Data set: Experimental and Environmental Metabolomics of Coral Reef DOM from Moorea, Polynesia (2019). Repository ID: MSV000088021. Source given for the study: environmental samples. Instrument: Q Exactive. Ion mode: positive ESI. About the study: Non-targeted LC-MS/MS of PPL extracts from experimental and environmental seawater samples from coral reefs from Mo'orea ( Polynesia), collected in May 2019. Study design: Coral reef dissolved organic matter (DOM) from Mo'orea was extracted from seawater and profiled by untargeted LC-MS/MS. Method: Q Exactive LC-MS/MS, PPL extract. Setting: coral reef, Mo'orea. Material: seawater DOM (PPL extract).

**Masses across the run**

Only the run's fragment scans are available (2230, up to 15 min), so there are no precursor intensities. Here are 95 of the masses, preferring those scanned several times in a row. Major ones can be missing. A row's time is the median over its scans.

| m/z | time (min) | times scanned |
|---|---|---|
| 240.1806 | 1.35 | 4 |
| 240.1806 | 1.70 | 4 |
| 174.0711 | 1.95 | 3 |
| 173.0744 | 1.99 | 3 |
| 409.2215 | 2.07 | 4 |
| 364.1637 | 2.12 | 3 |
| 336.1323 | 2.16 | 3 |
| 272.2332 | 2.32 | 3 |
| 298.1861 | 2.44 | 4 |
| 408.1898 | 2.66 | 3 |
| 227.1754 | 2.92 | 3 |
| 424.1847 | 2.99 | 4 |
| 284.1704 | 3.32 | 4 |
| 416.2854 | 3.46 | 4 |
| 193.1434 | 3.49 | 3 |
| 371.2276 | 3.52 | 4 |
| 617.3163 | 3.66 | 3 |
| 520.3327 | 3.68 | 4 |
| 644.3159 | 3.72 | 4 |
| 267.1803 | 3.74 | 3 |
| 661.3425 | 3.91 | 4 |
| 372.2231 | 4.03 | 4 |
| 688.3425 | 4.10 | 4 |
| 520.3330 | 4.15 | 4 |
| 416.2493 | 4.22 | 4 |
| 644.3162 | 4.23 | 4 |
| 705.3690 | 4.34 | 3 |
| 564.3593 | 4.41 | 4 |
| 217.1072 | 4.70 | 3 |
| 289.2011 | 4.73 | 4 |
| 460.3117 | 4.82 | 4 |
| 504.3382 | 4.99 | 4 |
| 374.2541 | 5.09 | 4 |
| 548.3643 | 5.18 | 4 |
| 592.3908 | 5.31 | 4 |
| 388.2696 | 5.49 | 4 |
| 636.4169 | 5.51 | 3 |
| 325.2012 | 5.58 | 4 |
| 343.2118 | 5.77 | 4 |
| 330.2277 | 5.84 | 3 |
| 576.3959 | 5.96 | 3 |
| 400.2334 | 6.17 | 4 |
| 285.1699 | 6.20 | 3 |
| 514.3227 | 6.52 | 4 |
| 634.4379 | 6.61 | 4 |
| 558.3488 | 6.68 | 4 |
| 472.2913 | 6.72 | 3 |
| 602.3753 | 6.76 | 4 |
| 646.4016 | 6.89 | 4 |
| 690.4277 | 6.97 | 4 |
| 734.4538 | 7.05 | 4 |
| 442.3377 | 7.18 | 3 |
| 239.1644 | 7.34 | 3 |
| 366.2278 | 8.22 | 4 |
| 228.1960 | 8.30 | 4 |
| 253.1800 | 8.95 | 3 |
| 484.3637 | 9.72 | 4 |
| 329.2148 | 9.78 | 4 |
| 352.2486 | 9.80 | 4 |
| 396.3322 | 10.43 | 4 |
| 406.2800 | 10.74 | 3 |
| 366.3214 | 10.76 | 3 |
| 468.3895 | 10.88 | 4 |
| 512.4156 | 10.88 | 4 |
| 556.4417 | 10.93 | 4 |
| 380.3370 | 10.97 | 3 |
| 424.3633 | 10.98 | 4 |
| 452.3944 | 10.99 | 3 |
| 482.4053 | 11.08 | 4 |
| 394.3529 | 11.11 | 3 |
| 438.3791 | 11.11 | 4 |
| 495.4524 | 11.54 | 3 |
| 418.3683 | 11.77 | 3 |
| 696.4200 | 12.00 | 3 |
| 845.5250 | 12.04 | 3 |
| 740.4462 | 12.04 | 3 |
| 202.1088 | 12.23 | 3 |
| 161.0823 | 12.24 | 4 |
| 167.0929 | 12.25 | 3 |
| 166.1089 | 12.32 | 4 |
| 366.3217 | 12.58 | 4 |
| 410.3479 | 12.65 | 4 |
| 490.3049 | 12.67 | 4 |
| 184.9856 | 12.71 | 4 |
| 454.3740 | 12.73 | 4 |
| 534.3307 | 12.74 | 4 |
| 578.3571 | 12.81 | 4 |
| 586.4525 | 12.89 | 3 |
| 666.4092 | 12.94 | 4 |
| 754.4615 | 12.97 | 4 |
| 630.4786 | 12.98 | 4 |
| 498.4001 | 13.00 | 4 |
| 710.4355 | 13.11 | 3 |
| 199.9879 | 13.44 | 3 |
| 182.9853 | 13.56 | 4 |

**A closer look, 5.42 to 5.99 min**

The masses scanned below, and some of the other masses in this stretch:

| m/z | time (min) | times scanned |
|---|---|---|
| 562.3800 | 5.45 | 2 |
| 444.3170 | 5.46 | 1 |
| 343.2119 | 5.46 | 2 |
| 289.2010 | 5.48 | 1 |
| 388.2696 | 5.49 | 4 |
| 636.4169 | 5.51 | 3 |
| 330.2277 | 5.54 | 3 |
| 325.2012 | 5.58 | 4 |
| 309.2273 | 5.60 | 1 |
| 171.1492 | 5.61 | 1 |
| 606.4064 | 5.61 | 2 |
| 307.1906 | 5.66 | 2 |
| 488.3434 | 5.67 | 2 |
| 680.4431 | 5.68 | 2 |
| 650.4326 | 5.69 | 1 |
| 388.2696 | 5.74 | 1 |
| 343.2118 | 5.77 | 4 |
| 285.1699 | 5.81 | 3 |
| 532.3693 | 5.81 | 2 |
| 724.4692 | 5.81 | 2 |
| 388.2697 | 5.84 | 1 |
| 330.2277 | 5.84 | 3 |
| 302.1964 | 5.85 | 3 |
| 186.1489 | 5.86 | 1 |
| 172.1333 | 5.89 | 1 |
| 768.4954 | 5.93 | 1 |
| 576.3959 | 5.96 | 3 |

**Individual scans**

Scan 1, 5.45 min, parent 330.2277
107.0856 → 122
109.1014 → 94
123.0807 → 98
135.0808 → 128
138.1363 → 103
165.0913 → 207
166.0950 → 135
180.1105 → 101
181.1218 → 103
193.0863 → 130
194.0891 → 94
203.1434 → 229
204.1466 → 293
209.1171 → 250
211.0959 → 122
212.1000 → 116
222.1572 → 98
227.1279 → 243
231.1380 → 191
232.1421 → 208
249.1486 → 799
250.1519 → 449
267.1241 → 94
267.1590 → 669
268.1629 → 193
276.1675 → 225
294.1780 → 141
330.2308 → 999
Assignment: Fragments with one fitting formula: 123.0807 C8H11O+, 109.1014 C8H13+, 107.0856 C8H11+.

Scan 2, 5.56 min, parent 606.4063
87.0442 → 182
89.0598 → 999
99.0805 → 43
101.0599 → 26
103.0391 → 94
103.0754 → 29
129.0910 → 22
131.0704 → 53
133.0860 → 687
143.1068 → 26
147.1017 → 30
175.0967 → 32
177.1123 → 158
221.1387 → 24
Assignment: Fragments: 177.1123 C8H17O4+, 89.0598 C4H9O2+, 87.0442 C4H7O2+. Likely formula C27H56O13 ([M+NH4]+, ion C27H60NO13+). Class: Organooxygen compounds.

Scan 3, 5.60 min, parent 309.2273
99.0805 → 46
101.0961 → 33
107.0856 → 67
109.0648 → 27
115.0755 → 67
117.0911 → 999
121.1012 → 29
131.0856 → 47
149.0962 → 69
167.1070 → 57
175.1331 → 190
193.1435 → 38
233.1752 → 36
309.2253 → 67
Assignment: Peaks explained: 175.1331 C9H19O3+, 117.0911 C6H13O2+. Likely formula C15H32O6 ([M+H]+, ion C15H33O6+). Class: Organooxygen compounds.
Chance of each structure for C15H32O6 [M+H]+:
PPG (5), CC(O)COC(C)COC(C)COC(C)COC(C)CO 0.20
OCCCOCCCOCCCOCCCOCCCO 0.10
CC(O)COCC(C)OC(C)COCC(C)OC(C)CO 0.08
CC(O)COC(C)COCC(C)OCC(C)OCC(C)O 0.05
CC(O)COCC(C)OCC(C)OCC(C)OCC(C)O (in silico) 0.03
not listed 0.54

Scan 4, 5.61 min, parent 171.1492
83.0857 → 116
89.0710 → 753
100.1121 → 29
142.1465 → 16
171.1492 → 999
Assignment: Fragment formulas: 89.0710 C3H9N2O+, 83.0857 C6H11+. Likely formula C9H18N2O ([M+H]+, ion C9H19N2O+).
Chance of each structure for C9H18N2O [M+H]+:
2-amino-N-cyclohexylpropanamide, CC(N)C(=O)NC1CCCCC1 0.08
2-(methylamino)-N-(1-methylcyclopentyl)acetamide, CNCC(=O)NC1(C)CCCC1 0.04
1-Cyclohexyl-3-ethylurea, CCNC(=O)NC1CCCCC1 0.04
not listed 0.84

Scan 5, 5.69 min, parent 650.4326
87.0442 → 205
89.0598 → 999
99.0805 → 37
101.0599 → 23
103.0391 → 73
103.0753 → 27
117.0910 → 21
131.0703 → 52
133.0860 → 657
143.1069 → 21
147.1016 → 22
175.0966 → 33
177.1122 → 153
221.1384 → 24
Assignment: Assigned product ions: 177.1122 C8H17O4+, 89.0598 C4H9O2+, 87.0442 C4H7O2+. Likely formula C29H60O14 ([M+NH4]+, ion C29H64NO14+).

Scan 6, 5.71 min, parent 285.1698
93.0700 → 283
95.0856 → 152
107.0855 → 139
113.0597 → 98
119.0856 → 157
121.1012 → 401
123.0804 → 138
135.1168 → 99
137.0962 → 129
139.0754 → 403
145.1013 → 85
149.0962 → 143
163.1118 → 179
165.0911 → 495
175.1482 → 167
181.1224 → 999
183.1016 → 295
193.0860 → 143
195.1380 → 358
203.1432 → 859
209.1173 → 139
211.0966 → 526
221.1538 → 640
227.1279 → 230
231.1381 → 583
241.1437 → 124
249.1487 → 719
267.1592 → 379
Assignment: Peaks explained: 249.1487 C15H21O3+, 231.1381 C15H19O2+, 221.1538 C14H21O2+, 211.0966 C11H15O4+, 203.1432 C14H19O+, 181.1224 C11H17O2+. Composition C15H25O5+; not identified further.

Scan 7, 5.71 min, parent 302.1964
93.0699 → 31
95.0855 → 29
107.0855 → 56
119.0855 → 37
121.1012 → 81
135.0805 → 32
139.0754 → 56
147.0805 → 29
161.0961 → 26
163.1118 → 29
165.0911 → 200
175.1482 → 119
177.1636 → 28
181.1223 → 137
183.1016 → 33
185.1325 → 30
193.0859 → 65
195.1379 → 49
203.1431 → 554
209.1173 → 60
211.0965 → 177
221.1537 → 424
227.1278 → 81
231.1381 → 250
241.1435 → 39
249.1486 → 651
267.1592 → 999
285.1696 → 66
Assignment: Fragment formulas: 267.1592 C15H23O4+, 249.1486 C15H21O3+, 231.1381 C15H19O2+, 221.1537 C14H21O2+, 203.1431 C14H19O+, 165.0911 C10H13O2+. Likely formula C15H24O5 ([M+NH4]+, ion C15H28NO5+).

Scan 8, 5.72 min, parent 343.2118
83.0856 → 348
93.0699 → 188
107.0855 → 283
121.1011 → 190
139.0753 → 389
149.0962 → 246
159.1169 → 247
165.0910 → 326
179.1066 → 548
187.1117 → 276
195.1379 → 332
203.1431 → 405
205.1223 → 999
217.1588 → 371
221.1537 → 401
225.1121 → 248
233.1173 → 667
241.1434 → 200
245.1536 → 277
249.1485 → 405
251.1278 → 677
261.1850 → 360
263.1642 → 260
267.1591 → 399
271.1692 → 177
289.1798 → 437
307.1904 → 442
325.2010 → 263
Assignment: Fragment formulas: 307.1904 C18H27O4+, 289.1798 C18H25O3+, 249.1485 C15H21O3+, 179.1066 C11H15O2+. Likely formula C18H30O6 ([M+H]+, ion C18H31O6+).

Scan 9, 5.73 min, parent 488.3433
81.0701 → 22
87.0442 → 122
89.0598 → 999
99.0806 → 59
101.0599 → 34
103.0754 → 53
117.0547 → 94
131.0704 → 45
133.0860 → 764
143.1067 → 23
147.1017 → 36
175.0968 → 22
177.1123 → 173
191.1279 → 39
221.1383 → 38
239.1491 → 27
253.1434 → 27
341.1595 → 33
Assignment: Assigned product ions: 177.1123 C8H17O4+, 89.0598 C4H9O2+, 87.0442 C4H7O2+. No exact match. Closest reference: undecaethylene glycol, OCCOCCOCCOCCOCCOCCOCCOCCOCCOCCOCCO ([M+NH4]+ 520.3328), shifted by -31.9898 (-O2). That gives C22H46O10 ([M+NH4]+). Reads as two oxygens fewer. The link is tentative.

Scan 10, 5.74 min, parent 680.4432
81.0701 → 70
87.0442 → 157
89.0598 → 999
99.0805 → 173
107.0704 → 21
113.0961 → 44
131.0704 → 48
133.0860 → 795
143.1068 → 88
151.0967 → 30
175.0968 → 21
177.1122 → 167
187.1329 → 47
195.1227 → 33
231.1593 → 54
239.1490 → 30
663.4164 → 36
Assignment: Fragment formulas: 99.0805 C6H11O+, 89.0598 C4H9O2+. [M+NH4]+ of C30H62O15; a weak lead is OCCOCCOCCOCCOCCOCCOCCCCOCCOCCOCCOCCOCCOCCOCCO or something close to it. Class: Organooxygen compounds.

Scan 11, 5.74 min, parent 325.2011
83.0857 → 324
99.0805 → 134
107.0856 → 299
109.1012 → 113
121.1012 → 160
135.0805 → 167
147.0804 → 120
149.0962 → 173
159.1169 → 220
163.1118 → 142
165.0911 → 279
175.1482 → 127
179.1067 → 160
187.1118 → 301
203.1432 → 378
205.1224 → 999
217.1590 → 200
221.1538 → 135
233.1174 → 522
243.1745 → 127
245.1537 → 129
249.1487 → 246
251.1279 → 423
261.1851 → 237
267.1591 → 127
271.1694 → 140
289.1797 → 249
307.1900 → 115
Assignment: Assigned ions: 251.1279 C14H19O4+, 205.1224 C13H17O2+, 203.1432 C14H19O+, 83.0857 C6H11+. Composition C18H29O5+; not identified further.

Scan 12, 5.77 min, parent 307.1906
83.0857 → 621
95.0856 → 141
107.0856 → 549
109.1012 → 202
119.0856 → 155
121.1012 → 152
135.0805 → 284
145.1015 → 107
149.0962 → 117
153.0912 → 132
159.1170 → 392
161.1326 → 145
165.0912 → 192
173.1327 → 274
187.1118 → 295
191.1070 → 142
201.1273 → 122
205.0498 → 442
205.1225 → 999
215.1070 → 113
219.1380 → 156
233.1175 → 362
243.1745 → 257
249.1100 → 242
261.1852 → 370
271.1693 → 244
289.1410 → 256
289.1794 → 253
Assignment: Peaks explained: 261.1852 C17H25O2+, 233.1175 C14H17O3+, 205.1225 C13H17O2+, 159.1170 C12H15+, 107.0856 C8H11+, 83.0857 C6H11+. Composition C18H27O4+; not identified further.

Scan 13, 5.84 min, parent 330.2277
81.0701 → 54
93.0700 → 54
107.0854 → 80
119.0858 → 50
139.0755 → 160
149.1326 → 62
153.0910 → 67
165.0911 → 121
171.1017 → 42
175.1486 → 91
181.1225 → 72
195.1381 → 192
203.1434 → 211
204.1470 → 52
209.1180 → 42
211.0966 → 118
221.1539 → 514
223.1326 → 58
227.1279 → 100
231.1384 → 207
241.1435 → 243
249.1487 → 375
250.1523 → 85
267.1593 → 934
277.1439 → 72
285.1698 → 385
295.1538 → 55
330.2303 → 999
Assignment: Formula candidates: C17H32NO5+, score 0.77. Assuming C17H32NO5+: fragments: 285.1698 C15H25O5+, 267.1593 C15H23O4+, 249.1487 C15H21O3+, 241.1435 C13H21O4+, 221.1539 C14H21O2+, 203.1434 C14H19O+. Precursor loses C2H7N to 285.1698.

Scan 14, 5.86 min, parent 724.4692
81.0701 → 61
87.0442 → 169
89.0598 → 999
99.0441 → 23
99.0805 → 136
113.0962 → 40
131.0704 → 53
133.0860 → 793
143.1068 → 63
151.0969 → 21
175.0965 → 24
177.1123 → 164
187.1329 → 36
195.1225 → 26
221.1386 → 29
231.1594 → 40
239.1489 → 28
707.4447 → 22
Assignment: Fragments: 89.0598 C4H9O2+, 87.0442 C4H7O2+. Best ion formula, uncertain: C32H70NO16+.
Chance of each structure for C32H66O16 [M+NH4]+:
OCCOCCOCCOCCOCCOCCOCCOCCCCOCCOCCOCCOCCOCCOCCOCCO (in silico) 0.11
CCOCCOCCOCCOCCOCCOCCOCCOCCOCCOCCOCCOCCOCCOCCOCCO 0.04
not listed 0.85

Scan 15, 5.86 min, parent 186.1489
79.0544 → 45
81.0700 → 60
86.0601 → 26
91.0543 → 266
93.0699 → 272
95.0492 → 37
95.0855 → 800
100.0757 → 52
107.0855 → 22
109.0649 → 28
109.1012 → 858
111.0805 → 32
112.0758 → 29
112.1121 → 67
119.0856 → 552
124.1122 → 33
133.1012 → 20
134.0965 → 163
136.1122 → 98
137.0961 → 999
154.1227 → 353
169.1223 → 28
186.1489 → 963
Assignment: Assigned ions: 137.0961 C9H13O+, 119.0856 C9H11+, 109.1012 C8H13+, 95.0855 C7H11+. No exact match. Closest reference: gabapentin, NCC1(CC(=O)O)CCCCC1 ([M+H]+ 172.1332), shifted by +14.0157 (+CH2). So [M+H]+ of C10H19NO2. The scaffold is a hypothesis.

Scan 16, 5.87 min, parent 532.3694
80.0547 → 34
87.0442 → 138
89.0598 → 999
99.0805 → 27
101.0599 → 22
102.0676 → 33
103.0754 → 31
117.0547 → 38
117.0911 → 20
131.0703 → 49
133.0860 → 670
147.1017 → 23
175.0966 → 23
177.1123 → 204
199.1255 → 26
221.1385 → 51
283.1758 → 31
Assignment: Fragments: 177.1123 C8H17O4+, 89.0598 C4H9O2+. Level 3: related to the [M+NH4]+ ion of dodecaethylene glycol, OCCOCCOCCOCCOCCOCCOCCOCCOCCOCCOCCOCCO, with -O2 (-31.9898 Da). Formula C24H50O11, [M+NH4]+. Most simply two oxygens fewer, position undetermined. Treat the relationship as a lead only.

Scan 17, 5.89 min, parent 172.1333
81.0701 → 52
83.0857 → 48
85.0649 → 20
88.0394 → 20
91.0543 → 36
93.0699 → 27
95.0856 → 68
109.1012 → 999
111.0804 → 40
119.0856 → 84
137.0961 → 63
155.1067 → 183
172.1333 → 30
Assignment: Assigned product ions: 155.1067 C9H15O2+, 109.1012 C8H13+. Likely formula C9H14O2 ([M+NH4]+, ion C9H18NO2+).

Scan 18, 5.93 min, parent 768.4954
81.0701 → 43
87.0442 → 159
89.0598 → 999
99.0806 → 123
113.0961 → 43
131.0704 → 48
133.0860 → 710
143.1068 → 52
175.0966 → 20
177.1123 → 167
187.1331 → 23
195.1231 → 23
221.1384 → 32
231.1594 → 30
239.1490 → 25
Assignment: Likely formula C34H70O17 ([M+NH4]+, ion C34H74NO17+).
Chance of each structure for C34H70O17 [M+NH4]+:
CCC(CO)(COCCOCCOCCOCCOCCOCCOCCO)COCCOCCOCCOCCOCCOCCOCCO (in silico) 0.07
CCC(COCCOCCOCCOCCO)(COCCOCCOCCOCCOCCO)COCCOCCOCCOCCOCCO (in silico) 0.04
not listed 0.89

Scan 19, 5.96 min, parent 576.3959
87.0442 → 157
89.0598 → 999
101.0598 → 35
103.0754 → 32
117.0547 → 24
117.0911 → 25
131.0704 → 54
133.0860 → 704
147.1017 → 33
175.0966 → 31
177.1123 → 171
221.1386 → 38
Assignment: Fragments: 177.1123 C8H17O4+, 131.0704 C6H11O3+, 89.0598 C4H9O2+, 87.0442 C4H7O2+. Likely formula C26H54O12 ([M+NH4]+, ion C26H58NO12+). Class: Organooxygen compounds.
Chance of each structure for C26H54O12 [M+NH4]+:
COCCOCCOCCOCCOCCOCCOCCOCCOCCOCCOCCOC(C)C 0.21
CCCOCCOCCOCCOCCOCCOCCOCCOCCOCCOCCOCCOC 0.09
CCCOCCOCCOCCOCC(COCCOCCOCCOC)OCCOCCOCCOC 0.04
not listed 0.66

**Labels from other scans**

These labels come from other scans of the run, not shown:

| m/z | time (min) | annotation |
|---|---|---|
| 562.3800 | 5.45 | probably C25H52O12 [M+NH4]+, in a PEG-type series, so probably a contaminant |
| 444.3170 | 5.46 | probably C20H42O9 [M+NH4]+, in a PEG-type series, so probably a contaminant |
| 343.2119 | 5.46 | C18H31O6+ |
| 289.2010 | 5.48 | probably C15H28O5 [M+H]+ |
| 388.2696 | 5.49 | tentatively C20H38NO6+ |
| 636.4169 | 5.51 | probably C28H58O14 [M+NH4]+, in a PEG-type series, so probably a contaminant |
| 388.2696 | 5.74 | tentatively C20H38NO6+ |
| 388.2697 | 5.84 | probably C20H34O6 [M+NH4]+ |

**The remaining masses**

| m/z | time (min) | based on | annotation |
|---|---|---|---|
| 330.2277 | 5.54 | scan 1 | unassigned |
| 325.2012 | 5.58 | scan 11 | C18H29O5+ |
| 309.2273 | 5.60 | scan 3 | probably C15H32O6 [M+H]+ |
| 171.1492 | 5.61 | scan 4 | probably C9H18N2O [M+H]+ |
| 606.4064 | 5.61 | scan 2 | probably C27H56O13 [M+NH4]+, in a PEG-type series, so probably a contaminant |
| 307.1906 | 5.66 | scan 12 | C18H27O4+ |
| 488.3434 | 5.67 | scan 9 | probably C22H46O10 [M+NH4]+, in a PEG-type series, so probably a contaminant |
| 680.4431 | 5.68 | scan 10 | tentatively OCCOCCOCCOCCOCCOCCOCCCCOCCOCCOCCOCCOCCOCCOCCO or an isomer, C30H62O15 [M+NH4]+, usually a lab contaminant |
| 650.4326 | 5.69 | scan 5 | probably C29H60O14 [M+NH4]+, in a PEG-type series, so probably a contaminant |
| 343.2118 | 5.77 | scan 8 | probably C18H30O6 [M+H]+ |
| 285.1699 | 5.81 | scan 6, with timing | probably [M+H]+ of the molecule that gives 302.1964 (C15H24O5) |
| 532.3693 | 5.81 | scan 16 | probably C24H50O11 [M+NH4]+, in a PEG-type series, so probably a contaminant |
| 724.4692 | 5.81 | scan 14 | tentatively C32H70NO16+, in a PEG-type series, so probably a contaminant |
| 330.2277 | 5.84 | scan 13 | unassigned |
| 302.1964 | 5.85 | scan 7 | probably C15H24O5 [M+NH4]+ |
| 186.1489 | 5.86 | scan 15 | probably C10H19NO2 [M+H]+ |
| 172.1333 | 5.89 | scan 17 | probably C9H14O2 [M+NH4]+ |
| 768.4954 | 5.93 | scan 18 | probably C34H70O17 [M+NH4]+, in a PEG-type series, so probably a contaminant |
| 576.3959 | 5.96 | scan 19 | probably C26H54O12 [M+NH4]+, in a PEG-type series, so probably a contaminant |

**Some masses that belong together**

- At 5.85 min, 2 masses probably come from one molecule, C15H24O5: 302.1964 [M+NH4]+ and 285.1699 [M+H]+.